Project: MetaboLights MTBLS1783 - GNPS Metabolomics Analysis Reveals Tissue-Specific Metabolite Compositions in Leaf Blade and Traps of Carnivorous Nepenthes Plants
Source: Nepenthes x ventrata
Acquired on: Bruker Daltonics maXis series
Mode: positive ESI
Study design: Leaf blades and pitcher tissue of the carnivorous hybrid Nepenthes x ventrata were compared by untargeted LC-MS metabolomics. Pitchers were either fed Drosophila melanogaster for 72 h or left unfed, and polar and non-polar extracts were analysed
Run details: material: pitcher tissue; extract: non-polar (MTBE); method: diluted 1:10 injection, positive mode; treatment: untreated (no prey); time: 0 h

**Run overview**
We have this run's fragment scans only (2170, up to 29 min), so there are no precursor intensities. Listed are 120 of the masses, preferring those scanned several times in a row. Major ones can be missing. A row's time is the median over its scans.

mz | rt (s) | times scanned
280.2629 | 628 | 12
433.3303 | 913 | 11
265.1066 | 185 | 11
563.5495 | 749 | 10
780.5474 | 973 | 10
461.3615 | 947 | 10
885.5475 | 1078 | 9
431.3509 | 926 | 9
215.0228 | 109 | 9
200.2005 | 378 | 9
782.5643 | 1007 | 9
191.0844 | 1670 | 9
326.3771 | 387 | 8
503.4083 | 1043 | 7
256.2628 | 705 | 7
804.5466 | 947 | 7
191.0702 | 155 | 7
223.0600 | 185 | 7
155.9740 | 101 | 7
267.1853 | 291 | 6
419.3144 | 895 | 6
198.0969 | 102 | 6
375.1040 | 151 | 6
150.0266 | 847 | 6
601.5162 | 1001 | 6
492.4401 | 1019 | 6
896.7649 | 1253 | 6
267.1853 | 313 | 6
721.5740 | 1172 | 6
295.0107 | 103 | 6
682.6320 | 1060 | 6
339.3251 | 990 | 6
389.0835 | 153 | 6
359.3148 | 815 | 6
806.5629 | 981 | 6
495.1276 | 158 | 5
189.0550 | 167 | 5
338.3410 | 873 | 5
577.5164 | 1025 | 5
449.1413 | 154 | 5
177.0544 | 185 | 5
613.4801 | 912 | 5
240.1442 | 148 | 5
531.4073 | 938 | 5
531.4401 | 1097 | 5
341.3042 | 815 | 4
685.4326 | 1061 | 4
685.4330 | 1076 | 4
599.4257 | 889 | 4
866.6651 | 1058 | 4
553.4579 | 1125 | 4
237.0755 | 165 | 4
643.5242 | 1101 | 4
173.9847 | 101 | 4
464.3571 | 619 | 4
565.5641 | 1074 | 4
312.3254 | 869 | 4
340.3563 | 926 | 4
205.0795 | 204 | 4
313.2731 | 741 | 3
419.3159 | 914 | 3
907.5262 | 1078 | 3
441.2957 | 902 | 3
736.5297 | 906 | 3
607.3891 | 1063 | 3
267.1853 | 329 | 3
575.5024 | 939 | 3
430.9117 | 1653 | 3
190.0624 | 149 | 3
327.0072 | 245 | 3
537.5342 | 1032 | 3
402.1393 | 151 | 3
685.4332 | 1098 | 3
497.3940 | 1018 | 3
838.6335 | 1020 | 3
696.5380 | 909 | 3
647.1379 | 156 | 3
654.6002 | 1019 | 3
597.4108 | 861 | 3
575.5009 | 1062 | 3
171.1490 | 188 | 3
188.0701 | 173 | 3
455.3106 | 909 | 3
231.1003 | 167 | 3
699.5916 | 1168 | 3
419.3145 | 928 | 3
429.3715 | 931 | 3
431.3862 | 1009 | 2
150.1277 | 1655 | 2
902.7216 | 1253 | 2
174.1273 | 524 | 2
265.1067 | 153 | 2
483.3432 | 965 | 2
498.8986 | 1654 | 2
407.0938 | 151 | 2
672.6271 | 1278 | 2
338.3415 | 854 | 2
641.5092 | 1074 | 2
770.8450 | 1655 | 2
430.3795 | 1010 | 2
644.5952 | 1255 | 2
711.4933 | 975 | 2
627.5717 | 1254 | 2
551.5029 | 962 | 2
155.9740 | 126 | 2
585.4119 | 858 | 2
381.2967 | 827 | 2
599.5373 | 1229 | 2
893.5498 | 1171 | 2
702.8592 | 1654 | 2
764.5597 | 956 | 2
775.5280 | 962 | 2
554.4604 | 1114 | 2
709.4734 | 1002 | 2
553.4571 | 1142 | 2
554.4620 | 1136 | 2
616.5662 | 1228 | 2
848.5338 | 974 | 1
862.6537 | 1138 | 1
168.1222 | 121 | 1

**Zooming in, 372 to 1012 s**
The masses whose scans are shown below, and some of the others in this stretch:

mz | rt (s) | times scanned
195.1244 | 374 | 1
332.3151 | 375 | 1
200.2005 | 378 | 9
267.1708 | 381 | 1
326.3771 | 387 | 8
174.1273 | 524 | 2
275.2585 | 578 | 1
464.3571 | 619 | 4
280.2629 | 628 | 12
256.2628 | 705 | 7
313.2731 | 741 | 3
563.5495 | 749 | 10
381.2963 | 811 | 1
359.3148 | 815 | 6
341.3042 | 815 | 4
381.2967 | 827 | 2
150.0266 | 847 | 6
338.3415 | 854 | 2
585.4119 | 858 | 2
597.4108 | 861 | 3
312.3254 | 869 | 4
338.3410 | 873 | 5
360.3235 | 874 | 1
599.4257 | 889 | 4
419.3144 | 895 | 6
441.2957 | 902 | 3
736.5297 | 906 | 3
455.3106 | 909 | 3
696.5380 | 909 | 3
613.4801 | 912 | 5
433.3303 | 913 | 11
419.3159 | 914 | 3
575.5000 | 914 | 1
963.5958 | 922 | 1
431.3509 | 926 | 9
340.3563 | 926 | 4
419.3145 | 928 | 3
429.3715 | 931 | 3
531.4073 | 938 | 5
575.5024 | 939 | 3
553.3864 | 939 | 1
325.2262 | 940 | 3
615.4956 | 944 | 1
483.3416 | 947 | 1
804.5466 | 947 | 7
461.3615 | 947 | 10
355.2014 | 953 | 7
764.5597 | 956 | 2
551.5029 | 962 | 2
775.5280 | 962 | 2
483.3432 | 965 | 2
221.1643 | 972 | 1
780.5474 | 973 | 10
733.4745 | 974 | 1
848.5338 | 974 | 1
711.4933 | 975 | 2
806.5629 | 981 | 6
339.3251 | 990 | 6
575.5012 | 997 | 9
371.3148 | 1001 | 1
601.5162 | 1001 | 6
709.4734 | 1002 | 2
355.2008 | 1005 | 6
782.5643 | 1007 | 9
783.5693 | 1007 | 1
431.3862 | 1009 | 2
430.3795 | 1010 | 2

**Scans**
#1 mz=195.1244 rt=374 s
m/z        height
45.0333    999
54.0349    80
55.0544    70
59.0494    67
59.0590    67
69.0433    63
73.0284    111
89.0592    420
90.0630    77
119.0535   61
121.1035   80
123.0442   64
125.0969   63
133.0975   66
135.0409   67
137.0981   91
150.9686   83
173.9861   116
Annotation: Low-mass fragments fit 125.0969 C8H13O+, 59.0494 C3H7O+, 54.0349 C3H4N+, 45.0333 C2H5O+.

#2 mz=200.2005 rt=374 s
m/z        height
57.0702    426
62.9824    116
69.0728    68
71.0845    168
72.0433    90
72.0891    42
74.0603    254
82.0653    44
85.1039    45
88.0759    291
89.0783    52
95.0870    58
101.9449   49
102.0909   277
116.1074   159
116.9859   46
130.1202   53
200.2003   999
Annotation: Assigned ions: 116.1074 C6H14NO+, 102.0909 C5H12NO+, 88.0759 C4H10NO+, 74.0603 C3H8NO+, 71.0845 C5H11+, 57.0702 C4H9+. [M+H]+ of C12H25NO; probably Dodecanamide, CCCCCCCCCCCC(N)=O or a near isomer. Likely class: Fatty Acyls.

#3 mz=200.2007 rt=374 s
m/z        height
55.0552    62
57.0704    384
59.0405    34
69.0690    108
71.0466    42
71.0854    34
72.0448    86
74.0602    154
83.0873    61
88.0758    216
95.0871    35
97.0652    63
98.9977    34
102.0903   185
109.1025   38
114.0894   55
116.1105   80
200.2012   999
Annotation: Assigned product ions: 88.0758 C4H10NO+, 57.0704 C4H9+. [M+H]+ of C12H25NO; probably Dodecanamide, CCCCCCCCCCCC(N)=O or a near isomer. Likely class: Fatty Acyls.

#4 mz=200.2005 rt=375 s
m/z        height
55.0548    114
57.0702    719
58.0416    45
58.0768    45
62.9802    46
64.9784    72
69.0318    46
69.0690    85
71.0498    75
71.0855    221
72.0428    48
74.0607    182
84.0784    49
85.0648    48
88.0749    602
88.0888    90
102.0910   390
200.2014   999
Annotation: Fragment formulas: 102.0910 C5H12NO+, 88.0749 C4H10NO+, 57.0702 C4H9+. [M+H]+ of C12H25NO; probably Dodecanamide, CCCCCCCCCCCC(N)=O or a near isomer. Likely class: Fatty Acyls.

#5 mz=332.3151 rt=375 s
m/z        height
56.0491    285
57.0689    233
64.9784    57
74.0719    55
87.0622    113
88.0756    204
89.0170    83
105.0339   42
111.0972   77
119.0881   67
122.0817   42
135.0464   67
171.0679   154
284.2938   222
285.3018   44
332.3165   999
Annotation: Ion formula probably C19H42NO3+.

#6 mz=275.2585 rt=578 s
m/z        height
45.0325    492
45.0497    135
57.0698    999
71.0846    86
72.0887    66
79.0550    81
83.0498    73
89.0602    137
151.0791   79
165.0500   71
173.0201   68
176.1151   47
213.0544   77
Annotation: Tentative formulas, best first: C16H35O3+ 0.59. If right, neutral C16H34O3, [M+H]+. If C16H35O3+: fragments: 83.0498 C5H7O+, 79.0550 C6H7+, 71.0846 C5H11+, 57.0698 C4H9+, 45.0325 C2H5O+.

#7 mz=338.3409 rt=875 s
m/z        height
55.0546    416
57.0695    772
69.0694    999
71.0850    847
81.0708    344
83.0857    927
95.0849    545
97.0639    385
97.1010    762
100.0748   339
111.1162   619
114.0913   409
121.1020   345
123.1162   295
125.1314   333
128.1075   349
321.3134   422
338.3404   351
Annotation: Assigned ions: 83.0857 C6H11+, 71.0850 C5H11+, 69.0694 C5H9+. Lipid FA 22:1 amide (C22H43NO, [M+H]+); chains and positions are not fixed.

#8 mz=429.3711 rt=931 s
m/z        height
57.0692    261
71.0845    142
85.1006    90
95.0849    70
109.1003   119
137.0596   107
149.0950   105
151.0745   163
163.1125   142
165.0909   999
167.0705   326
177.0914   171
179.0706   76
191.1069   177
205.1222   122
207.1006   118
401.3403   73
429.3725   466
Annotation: Fragments: 191.1069 C12H15O2+, 165.0909 C10H13O2+, 57.0692 C4H9+. Ion formula probably C29H49O2+.
Chance of each structure: C=C(C)CCCC(C)CCCC(C)CCCC1(C)CCc2c(C)c(O)c(C)c(C)c2O1 as [M+H]+ (0.13) | Cc1c(O)c(C)c2c(c1CO)OC(C)(CCCC(C)CCCC(C)CCCC(C)C)CC2 as [M+H-H2O]+ (0.07) | Tocopherylquinone, CC1=C(C)C(=O)C(CCC(C)(O)CCCC(C)CCCC(C)CCCC(C)C)=C(C)C1=O as [M+H-H2O]+ (0.04) | Cc1c(C)c2c(c(C)c1O)CCC(C)(CCCC(C)CCCC(C)CCCC(C)(C)O)O2 as [M+H-H2O]+ (0.03) | none of these (0.73)

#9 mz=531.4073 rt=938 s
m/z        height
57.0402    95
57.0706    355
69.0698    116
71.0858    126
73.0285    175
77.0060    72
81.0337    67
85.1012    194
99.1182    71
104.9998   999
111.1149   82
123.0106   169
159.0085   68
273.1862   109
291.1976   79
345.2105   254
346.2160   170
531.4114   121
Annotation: Fragment formulas: 345.2105 C18H33O4S+, 123.0106 C3H7O3S+, 104.9998 C3H5O2S+, 85.1012 C6H13+, 73.0285 C3H5O2+, 71.0858 C5H11+. C30H58O5S, [M+H]+: CCCCCCCCCCCCOC(=O)CCSCCC(=O)OCCCCCCC(O)CCCCC or an isomer (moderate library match). The spectrum does not place double bonds or branches. Class: Organic acids and derivatives > Carboxylic acids and derivatives.

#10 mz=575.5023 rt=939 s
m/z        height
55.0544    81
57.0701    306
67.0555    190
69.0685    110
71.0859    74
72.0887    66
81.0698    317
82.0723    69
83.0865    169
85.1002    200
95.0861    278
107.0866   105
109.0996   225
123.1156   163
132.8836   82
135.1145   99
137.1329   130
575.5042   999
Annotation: Fragment formulas: 81.0698 C6H9+, 57.0701 C4H9+. Likely formula C37H68O5 ([M+H-H2O]+, ion C37H67O4+). Likely class: Glycerolipids.

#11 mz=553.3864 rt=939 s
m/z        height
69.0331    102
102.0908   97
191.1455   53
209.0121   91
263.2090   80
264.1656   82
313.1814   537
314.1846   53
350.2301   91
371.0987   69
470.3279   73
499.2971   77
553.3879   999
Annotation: Comes out with scan 9, and the two masses fit one molecule, C30H58O5S, as [M+H]+ there and [M+Na]+ here. So this ion is probably C30H58NaO5S+.

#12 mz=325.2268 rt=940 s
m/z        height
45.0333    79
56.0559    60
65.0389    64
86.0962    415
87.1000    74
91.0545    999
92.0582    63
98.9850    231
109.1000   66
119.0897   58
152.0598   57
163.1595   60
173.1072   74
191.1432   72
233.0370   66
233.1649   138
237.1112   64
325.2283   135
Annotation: Fragments: 233.1649 C14H21N2O+, 91.0545 C7H7+, 86.0962 C5H12N+, 45.0333 C2H5O+. Likely Denatonium, CC[N+](CC)(CC(=O)Nc1c(C)cccc1C)Cc1ccccc1 (C21H29N2O, [M]+). Likely class: Carboxylic acids and derivatives.
Chance of each structure for C21H29N2O [M]+: Denatonium, CC[N+](CC)(CC(=O)Nc1c(C)cccc1C)Cc1ccccc1 (0.86) | none of these (0.14)

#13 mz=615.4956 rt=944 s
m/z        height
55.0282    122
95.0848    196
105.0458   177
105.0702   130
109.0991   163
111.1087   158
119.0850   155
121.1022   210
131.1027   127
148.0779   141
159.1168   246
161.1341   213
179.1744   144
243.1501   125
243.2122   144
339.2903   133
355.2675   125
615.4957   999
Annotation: Assigned product ions: 159.1168 C12H15+, 119.0850 C9H11+, 95.0848 C7H11+. Ion formula probably C39H67O5+.

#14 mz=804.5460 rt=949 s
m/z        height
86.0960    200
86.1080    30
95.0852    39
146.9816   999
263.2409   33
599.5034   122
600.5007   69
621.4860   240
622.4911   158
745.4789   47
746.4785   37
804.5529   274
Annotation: Likely formula C44H80NO8P ([M+Na]+, ion C44H80NNaO8P+). Likely class: Glycerophospholipids.

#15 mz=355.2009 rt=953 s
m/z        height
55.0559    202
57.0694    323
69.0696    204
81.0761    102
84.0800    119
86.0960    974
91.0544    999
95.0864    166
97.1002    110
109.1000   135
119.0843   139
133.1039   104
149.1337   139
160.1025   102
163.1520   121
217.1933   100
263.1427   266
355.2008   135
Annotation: Assigned product ions: 91.0544 C7H7+, 86.0960 C5H12N+, 57.0694 C4H9+. Ion formula probably C21H27N2O3+.

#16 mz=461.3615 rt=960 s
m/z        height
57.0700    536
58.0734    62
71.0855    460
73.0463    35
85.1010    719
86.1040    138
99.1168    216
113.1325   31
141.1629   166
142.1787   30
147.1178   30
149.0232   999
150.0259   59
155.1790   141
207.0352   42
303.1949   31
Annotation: Peaks explained: 149.0232 C8H5O3+, 85.1010 C6H13+. Tentatively CC(C)CCCCCCCCOC(=O)c1ccccc1C(=O)OCCCCCCCC(C)C or a related isomer (C29H48O4, [M+H]+). Likely class: Benzene and substituted derivatives.
Chance of each structure for C29H48O4 [M+H]+: CC(C)CCCCCCCCOC(=O)c1ccccc1C(=O)OCCCCCCCC(C)C (0.16) | 1-O-decyl 2-O-undecyl benzene-1,2-dicarboxylate, CCCCCCCCCCCOC(=O)c1ccccc1C(=O)OCCCCCCCCCC (0.08) | CC(C)CCCCCCCCCCOC(=O)c1ccccc1C(=O)OCCCCCC(C)C (0.05) | 1-O-decyl 2-O-(9-methyldecyl) benzene-1,2-dicarboxylate, CCCCCCCCCCOC(=O)c1ccccc1C(=O)OCCCCCCCCC(C)C (0.04) | 2-O-(8-methylnonyl) 1-O-undecyl benzene-1,2-dicarboxylate, CCCCCCCCCCCOC(=O)c1ccccc1C(=O)OCCCCCCCC(C)C (0.03) | none of these (0.64)

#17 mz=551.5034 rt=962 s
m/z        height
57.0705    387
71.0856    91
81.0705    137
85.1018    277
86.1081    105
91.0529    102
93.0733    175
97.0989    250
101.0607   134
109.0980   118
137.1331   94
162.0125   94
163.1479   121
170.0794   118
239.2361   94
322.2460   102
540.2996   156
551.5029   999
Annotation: Peaks explained: 85.1018 C6H13+, 81.0705 C6H9+, 57.0705 C4H9+. Ion formula probably C35H67O4+.

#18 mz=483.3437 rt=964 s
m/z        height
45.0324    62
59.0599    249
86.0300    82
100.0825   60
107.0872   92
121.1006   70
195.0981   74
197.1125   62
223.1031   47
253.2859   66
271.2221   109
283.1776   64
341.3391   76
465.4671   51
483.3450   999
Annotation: Composition C29H48NaO4+; not identified further. Another ion of the same compound would help confirm this.

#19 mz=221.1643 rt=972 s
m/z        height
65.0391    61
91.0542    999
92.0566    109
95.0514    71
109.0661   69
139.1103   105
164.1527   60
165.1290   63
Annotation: Assigned ions: 91.0542 C7H7+, 65.0391 C5H5+. Likely formula C13H20N2O ([M+H]+, ion C13H21N2O+).

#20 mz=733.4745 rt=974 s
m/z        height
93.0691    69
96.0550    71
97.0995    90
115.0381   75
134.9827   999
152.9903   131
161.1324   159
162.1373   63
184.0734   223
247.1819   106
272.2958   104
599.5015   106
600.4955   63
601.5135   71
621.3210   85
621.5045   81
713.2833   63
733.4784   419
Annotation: Ion formula probably C40H71NaO8P+. Another ion of the same compound would help confirm this.

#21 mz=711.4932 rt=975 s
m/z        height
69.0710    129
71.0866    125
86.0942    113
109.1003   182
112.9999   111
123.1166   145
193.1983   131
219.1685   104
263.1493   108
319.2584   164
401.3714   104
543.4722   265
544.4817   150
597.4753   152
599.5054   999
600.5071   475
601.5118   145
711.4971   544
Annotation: Fragment formulas: 599.5054 C39H67O4+, 109.1003 C8H13+. Likely formula C40H71O8P ([M+H]+, ion C40H72O8P+). Likely class: Glycerophospholipids.
Chance of each structure for C40H71O8P [M+H]+: CCC=CCC=CCC=CCCCCCCCC(=O)OC(COC(=O)CCCCCCCC=CCCCCCCCC)COP(=O)(O)OC (0.14) | CCCCCC=CCC=CCCCCCCCC(=O)OCC(COP(=O)(O)OC)OC(=O)CCCCCCCC=CCC=CCCCCC (0.14) | CCC=CCC=CCC=CCCCCCC(=O)OC(COC(=O)CCCCCCCCCC=CCCCCCCCC)COP(=O)(O)OC (0.06) | CCCCC=CCCCCCCCC(=O)OCC(COP(=O)(O)OC)OC(=O)CCCCCCCCC=CCC=CCC=CCCCCC (0.06) | CCC=CCC=CCC=CCCCCCCCCCC(=O)OC(COC(=O)CCCCCCCC=CCCCCCC)COP(=O)(O)OC (0.06) | none of these (0.54)

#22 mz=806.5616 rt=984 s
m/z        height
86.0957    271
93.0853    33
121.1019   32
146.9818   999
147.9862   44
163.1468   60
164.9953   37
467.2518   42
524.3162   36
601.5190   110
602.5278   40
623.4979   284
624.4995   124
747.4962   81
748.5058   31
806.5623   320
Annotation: Fragments: 747.4962 C41H73NaO8P+, 146.9818 C2H5NaO4P+, 86.0957 C5H12N+. Ion formula probably C44H82NNaO8P+. Likely class: Glycerophospholipids.

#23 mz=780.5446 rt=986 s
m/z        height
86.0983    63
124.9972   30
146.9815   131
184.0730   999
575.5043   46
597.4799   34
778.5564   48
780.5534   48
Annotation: Ion formula probably C42H80NNaO8P+. Another ion of the same compound would help confirm this.

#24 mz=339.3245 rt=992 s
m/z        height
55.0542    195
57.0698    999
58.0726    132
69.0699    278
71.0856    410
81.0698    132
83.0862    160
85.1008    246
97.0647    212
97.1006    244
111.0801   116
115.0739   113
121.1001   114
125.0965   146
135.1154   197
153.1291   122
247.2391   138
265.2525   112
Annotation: Assigned ions: 71.0856 C5H11+, 69.0699 C5H9+, 57.0698 C4H9+. Likely formula C22H44O3 ([M+H-H2O]+, ion C22H43O2+). Likely class: Fatty Acyls.

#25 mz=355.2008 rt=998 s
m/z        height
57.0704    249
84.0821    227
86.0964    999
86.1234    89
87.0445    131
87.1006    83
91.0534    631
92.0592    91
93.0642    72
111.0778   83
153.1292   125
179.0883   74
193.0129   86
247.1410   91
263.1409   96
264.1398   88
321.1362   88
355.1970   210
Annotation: Low-mass fragments fit 87.0445 C4H7O2+, 86.0964 C5H12N+, 57.0704 C4H9+.

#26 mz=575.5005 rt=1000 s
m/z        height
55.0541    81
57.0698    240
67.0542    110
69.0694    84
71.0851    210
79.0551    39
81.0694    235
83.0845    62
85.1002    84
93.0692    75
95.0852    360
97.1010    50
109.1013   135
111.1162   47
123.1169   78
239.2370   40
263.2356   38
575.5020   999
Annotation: Peaks explained: 95.0852 C7H11+, 81.0694 C6H9+, 57.0698 C4H9+. Composition C37H67O4+; not identified further. Likely class: Glycerolipids.

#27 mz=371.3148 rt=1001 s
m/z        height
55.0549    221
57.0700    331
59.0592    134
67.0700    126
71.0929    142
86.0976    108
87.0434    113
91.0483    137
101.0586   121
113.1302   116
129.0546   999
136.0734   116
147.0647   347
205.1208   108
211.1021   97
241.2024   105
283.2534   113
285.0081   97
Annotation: Low-mass fragments fit 87.0434 C4H7O2+, 59.0592 C2H7N2+, 57.0700 C4H9+, 55.0549 C4H7+.

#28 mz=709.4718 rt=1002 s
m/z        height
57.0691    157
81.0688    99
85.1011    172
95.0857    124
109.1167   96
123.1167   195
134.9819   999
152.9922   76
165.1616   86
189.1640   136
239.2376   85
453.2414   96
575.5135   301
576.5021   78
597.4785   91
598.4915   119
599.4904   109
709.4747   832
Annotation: Tentatively CCCCCC=CCC=CCCCCCCCC(=O)OC(COC(=O)CCCCCCCCCCCCCCC)COP(=O)(O)OC or a related isomer (C38H71O8P, [M+Na]+). A better scan would help confirm this.
Chance of each structure for C38H71O8P [M+Na]+: CCCCCC=CCC=CCCCCCCCC(=O)OC(COC(=O)CCCCCCCCCCCCCCC)COP(=O)(O)OC (0.06) | CCCCCC=CCC=CCCCCCCCCCC(=O)OC(COC(=O)CCCCCCCCCCCCC)COP(=O)(O)OC (0.05) | CCCCCCC=CCC=CCCCCCCCC(=O)OC(COC(=O)CCCCCCCCCCCCCC)COP(=O)(O)OC (0.05) | CCCCCC=CCC=CCCCCCCCCCCCC(=O)OC(COC(=O)CCCCCCCCCCC)COP(=O)(O)OC (0.04) | CCCCCCC=CCC=CCCCCCCCCCC(=O)OC(COC(=O)CCCCCCCCCCCC)COP(=O)(O)OC (0.03) | none of these (0.77)

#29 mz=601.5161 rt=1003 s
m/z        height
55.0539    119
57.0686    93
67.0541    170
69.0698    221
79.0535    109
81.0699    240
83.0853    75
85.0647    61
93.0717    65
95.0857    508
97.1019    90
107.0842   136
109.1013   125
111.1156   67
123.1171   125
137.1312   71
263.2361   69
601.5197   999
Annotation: Assigned ions: 95.0857 C7H11+, 81.0699 C6H9+. Likely formula C39H70O5 ([M+H-H2O]+, ion C39H69O4+). Likely class: Glycerolipids.

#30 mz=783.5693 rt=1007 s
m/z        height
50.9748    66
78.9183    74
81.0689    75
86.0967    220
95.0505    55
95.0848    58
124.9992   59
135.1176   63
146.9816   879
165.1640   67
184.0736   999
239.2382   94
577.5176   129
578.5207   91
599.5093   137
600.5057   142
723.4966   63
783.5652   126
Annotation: Ion formula probably C42H82NNaO8P+. What was isolated is the M+1 isotope of that ion.

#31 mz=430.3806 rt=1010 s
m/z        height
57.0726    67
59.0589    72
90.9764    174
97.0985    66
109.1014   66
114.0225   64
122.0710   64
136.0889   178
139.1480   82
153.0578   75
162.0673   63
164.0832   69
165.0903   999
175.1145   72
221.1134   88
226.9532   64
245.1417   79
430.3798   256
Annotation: Low-mass fragments fit 139.1480 C10H19+, 109.1014 C8H13+.

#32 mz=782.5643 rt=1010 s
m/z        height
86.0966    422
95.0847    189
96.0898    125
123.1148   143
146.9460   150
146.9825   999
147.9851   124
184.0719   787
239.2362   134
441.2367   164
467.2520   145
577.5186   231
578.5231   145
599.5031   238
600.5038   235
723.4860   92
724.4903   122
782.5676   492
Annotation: Assigned product ions: 467.2520 C23H41NaO6P+, 441.2367 C21H39NaO6P+, 146.9825 C2H5NaO4P+, 146.9460 CHNaO5P+, 95.0847 C7H11+, 86.0966 C5H12N+. Likely formula C42H82NO8P ([M+Na]+, ion C42H82NNaO8P+). Likely class: Glycerophospholipids.

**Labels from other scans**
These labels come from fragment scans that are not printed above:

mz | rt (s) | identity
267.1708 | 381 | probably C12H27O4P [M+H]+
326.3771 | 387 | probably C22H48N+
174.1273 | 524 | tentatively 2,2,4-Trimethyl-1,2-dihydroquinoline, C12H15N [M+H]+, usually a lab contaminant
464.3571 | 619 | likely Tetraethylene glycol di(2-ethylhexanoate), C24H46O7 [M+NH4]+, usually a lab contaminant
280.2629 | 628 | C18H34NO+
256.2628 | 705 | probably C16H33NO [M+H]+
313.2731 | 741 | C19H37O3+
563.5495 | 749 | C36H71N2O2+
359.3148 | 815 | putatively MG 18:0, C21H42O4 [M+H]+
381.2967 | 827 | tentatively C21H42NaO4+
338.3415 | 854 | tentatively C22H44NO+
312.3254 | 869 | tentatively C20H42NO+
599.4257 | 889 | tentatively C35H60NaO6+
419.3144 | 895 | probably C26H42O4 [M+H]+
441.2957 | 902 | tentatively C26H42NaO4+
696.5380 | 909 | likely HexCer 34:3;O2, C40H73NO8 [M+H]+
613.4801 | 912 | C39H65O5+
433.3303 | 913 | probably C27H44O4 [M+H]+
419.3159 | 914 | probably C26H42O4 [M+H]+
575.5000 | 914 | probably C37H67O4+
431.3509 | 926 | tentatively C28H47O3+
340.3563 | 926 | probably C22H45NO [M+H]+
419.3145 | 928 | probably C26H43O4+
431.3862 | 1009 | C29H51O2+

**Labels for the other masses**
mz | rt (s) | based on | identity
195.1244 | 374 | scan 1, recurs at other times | not assigned (perhaps background, or a peak's tail)
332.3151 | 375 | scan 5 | tentatively C19H42NO3+
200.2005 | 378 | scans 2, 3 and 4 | likely Dodecanamide or an isomer, C12H25NO [M+H]+, usually a lab contaminant
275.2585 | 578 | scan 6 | not assigned
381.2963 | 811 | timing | probably [M+Na]+ of the molecule that gives 359.3148 (putatively MG 18:0)
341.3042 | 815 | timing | probably [M+H-H2O]+ of the molecule that gives 359.3148 (putatively MG 18:0)
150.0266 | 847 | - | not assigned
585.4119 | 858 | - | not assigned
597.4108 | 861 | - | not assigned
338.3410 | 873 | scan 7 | FA 22:1 amide, C22H43NO [M+H]+, usually a lab contaminant
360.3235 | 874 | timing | probably [M+Na]+ of the molecule that gives 338.3410 (FA 22:1 amide), usually a lab contaminant
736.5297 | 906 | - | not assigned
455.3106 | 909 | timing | probably [M+Na]+ of the molecule that gives 433.3303 (C27H44O4)
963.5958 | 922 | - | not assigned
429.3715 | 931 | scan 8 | tentatively C29H49O2+
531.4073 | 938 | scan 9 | tentatively CCCCCCCCCCCCOC(=O)CCSCCC(=O)OCCCCCCC(O)CCCCC or an isomer, C30H58O5S [M+H]+, usually a lab contaminant
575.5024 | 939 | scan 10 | probably C37H68O5 [M+H-H2O]+
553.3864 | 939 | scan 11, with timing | probably [M+Na]+ of the molecule that gives 531.4073 (tentatively CCCCCCCCCCCCOC(=O)CCSCCC(=O)OCCCCCCC(O)CCCCC or an isomer), usually a lab contaminant
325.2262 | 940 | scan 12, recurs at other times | likely Denatonium, C21H29N2O [M]+, usually a lab contaminant (perhaps background, or a peak's tail)
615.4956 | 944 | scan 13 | tentatively C39H67O5+
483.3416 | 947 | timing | probably [M+Na]+ of the molecule that gives 461.3615 (C29H48O4), usually a lab contaminant
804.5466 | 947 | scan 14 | probably C44H80NO8P [M+Na]+
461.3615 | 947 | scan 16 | tentatively CC(C)CCCCCCCCOC(=O)c1ccccc1C(=O)OCCCCCCCC(C)C or an isomer, C29H48O4 [M+H]+, usually a lab contaminant
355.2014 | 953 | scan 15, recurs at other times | tentatively C21H27N2O3+ (perhaps background, or a peak's tail)
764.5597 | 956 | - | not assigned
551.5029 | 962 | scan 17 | tentatively C35H67O4+
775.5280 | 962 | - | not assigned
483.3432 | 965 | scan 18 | probably C29H48NaO4+
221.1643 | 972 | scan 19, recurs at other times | probably C13H20N2O [M+H]+ (perhaps background, or a peak's tail)
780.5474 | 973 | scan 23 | tentatively C42H80NNaO8P+
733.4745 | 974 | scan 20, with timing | probably [M+Na]+ of the molecule that gives 711.4933 (C40H71O8P)
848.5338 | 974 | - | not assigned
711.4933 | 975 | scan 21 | probably C40H71O8P [M+H]+
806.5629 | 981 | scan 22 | tentatively C44H82NNaO8P+
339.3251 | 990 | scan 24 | probably C22H44O3 [M+H-H2O]+
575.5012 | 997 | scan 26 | C37H67O4+
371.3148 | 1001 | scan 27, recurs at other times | not assigned (perhaps background, or a peak's tail)
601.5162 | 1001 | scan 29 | probably C39H70O5 [M+H-H2O]+
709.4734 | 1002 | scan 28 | tentatively CCCCCC=CCC=CCCCCCCCC(=O)OC(COC(=O)CCCCCCCCCCCCCCC)COP(=O)(O)OC or an isomer, C38H71O8P [M+Na]+
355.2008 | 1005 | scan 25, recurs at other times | not assigned (perhaps background, or a peak's tail)
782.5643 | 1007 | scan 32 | probably C42H82NO8P [M+Na]+
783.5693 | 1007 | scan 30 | perhaps an isotope peak of C42H82NNaO8P+
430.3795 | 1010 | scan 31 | not assigned

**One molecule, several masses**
- At 815 s, 3 masses probably come from one molecule, putatively MG 18:0 (C21H42O4): 359.3148 [M+H]+, 381.2963 [M+Na]+ and 341.3042 [M+H-H2O]+.
- At 873 s, 2 masses probably come from one molecule, FA 22:1 amide (C22H43NO), usually a lab contaminant: 338.3410 [M+H]+ and 360.3235 [M+Na]+.
- At 913 s, 2 masses probably come from one molecule, C27H44O4: 433.3303 [M+H]+ and 455.3106 [M+Na]+.
- At 938 s, 2 masses probably come from one molecule, tentatively CCCCCCCCCCCCOC(=O)CCSCCC(=O)OCCCCCCC(O)CCCCC or an isomer (C30H58O5S), usually a lab contaminant: 531.4073 [M+H]+ and 553.3864 [M+Na]+.
- At 947 s, 2 masses probably come from one molecule, tentatively CC(C)CCCCCCCCOC(=O)c1ccccc1C(=O)OCCCCCCCC(C)C or an isomer (C29H48O4), usually a lab contaminant: 461.3615 [M+H]+ and 483.3416 [M+Na]+.
- At 975 s, 2 masses probably come from one molecule, C40H71O8P: 711.4933 [M+H]+ and 733.4745 [M+Na]+.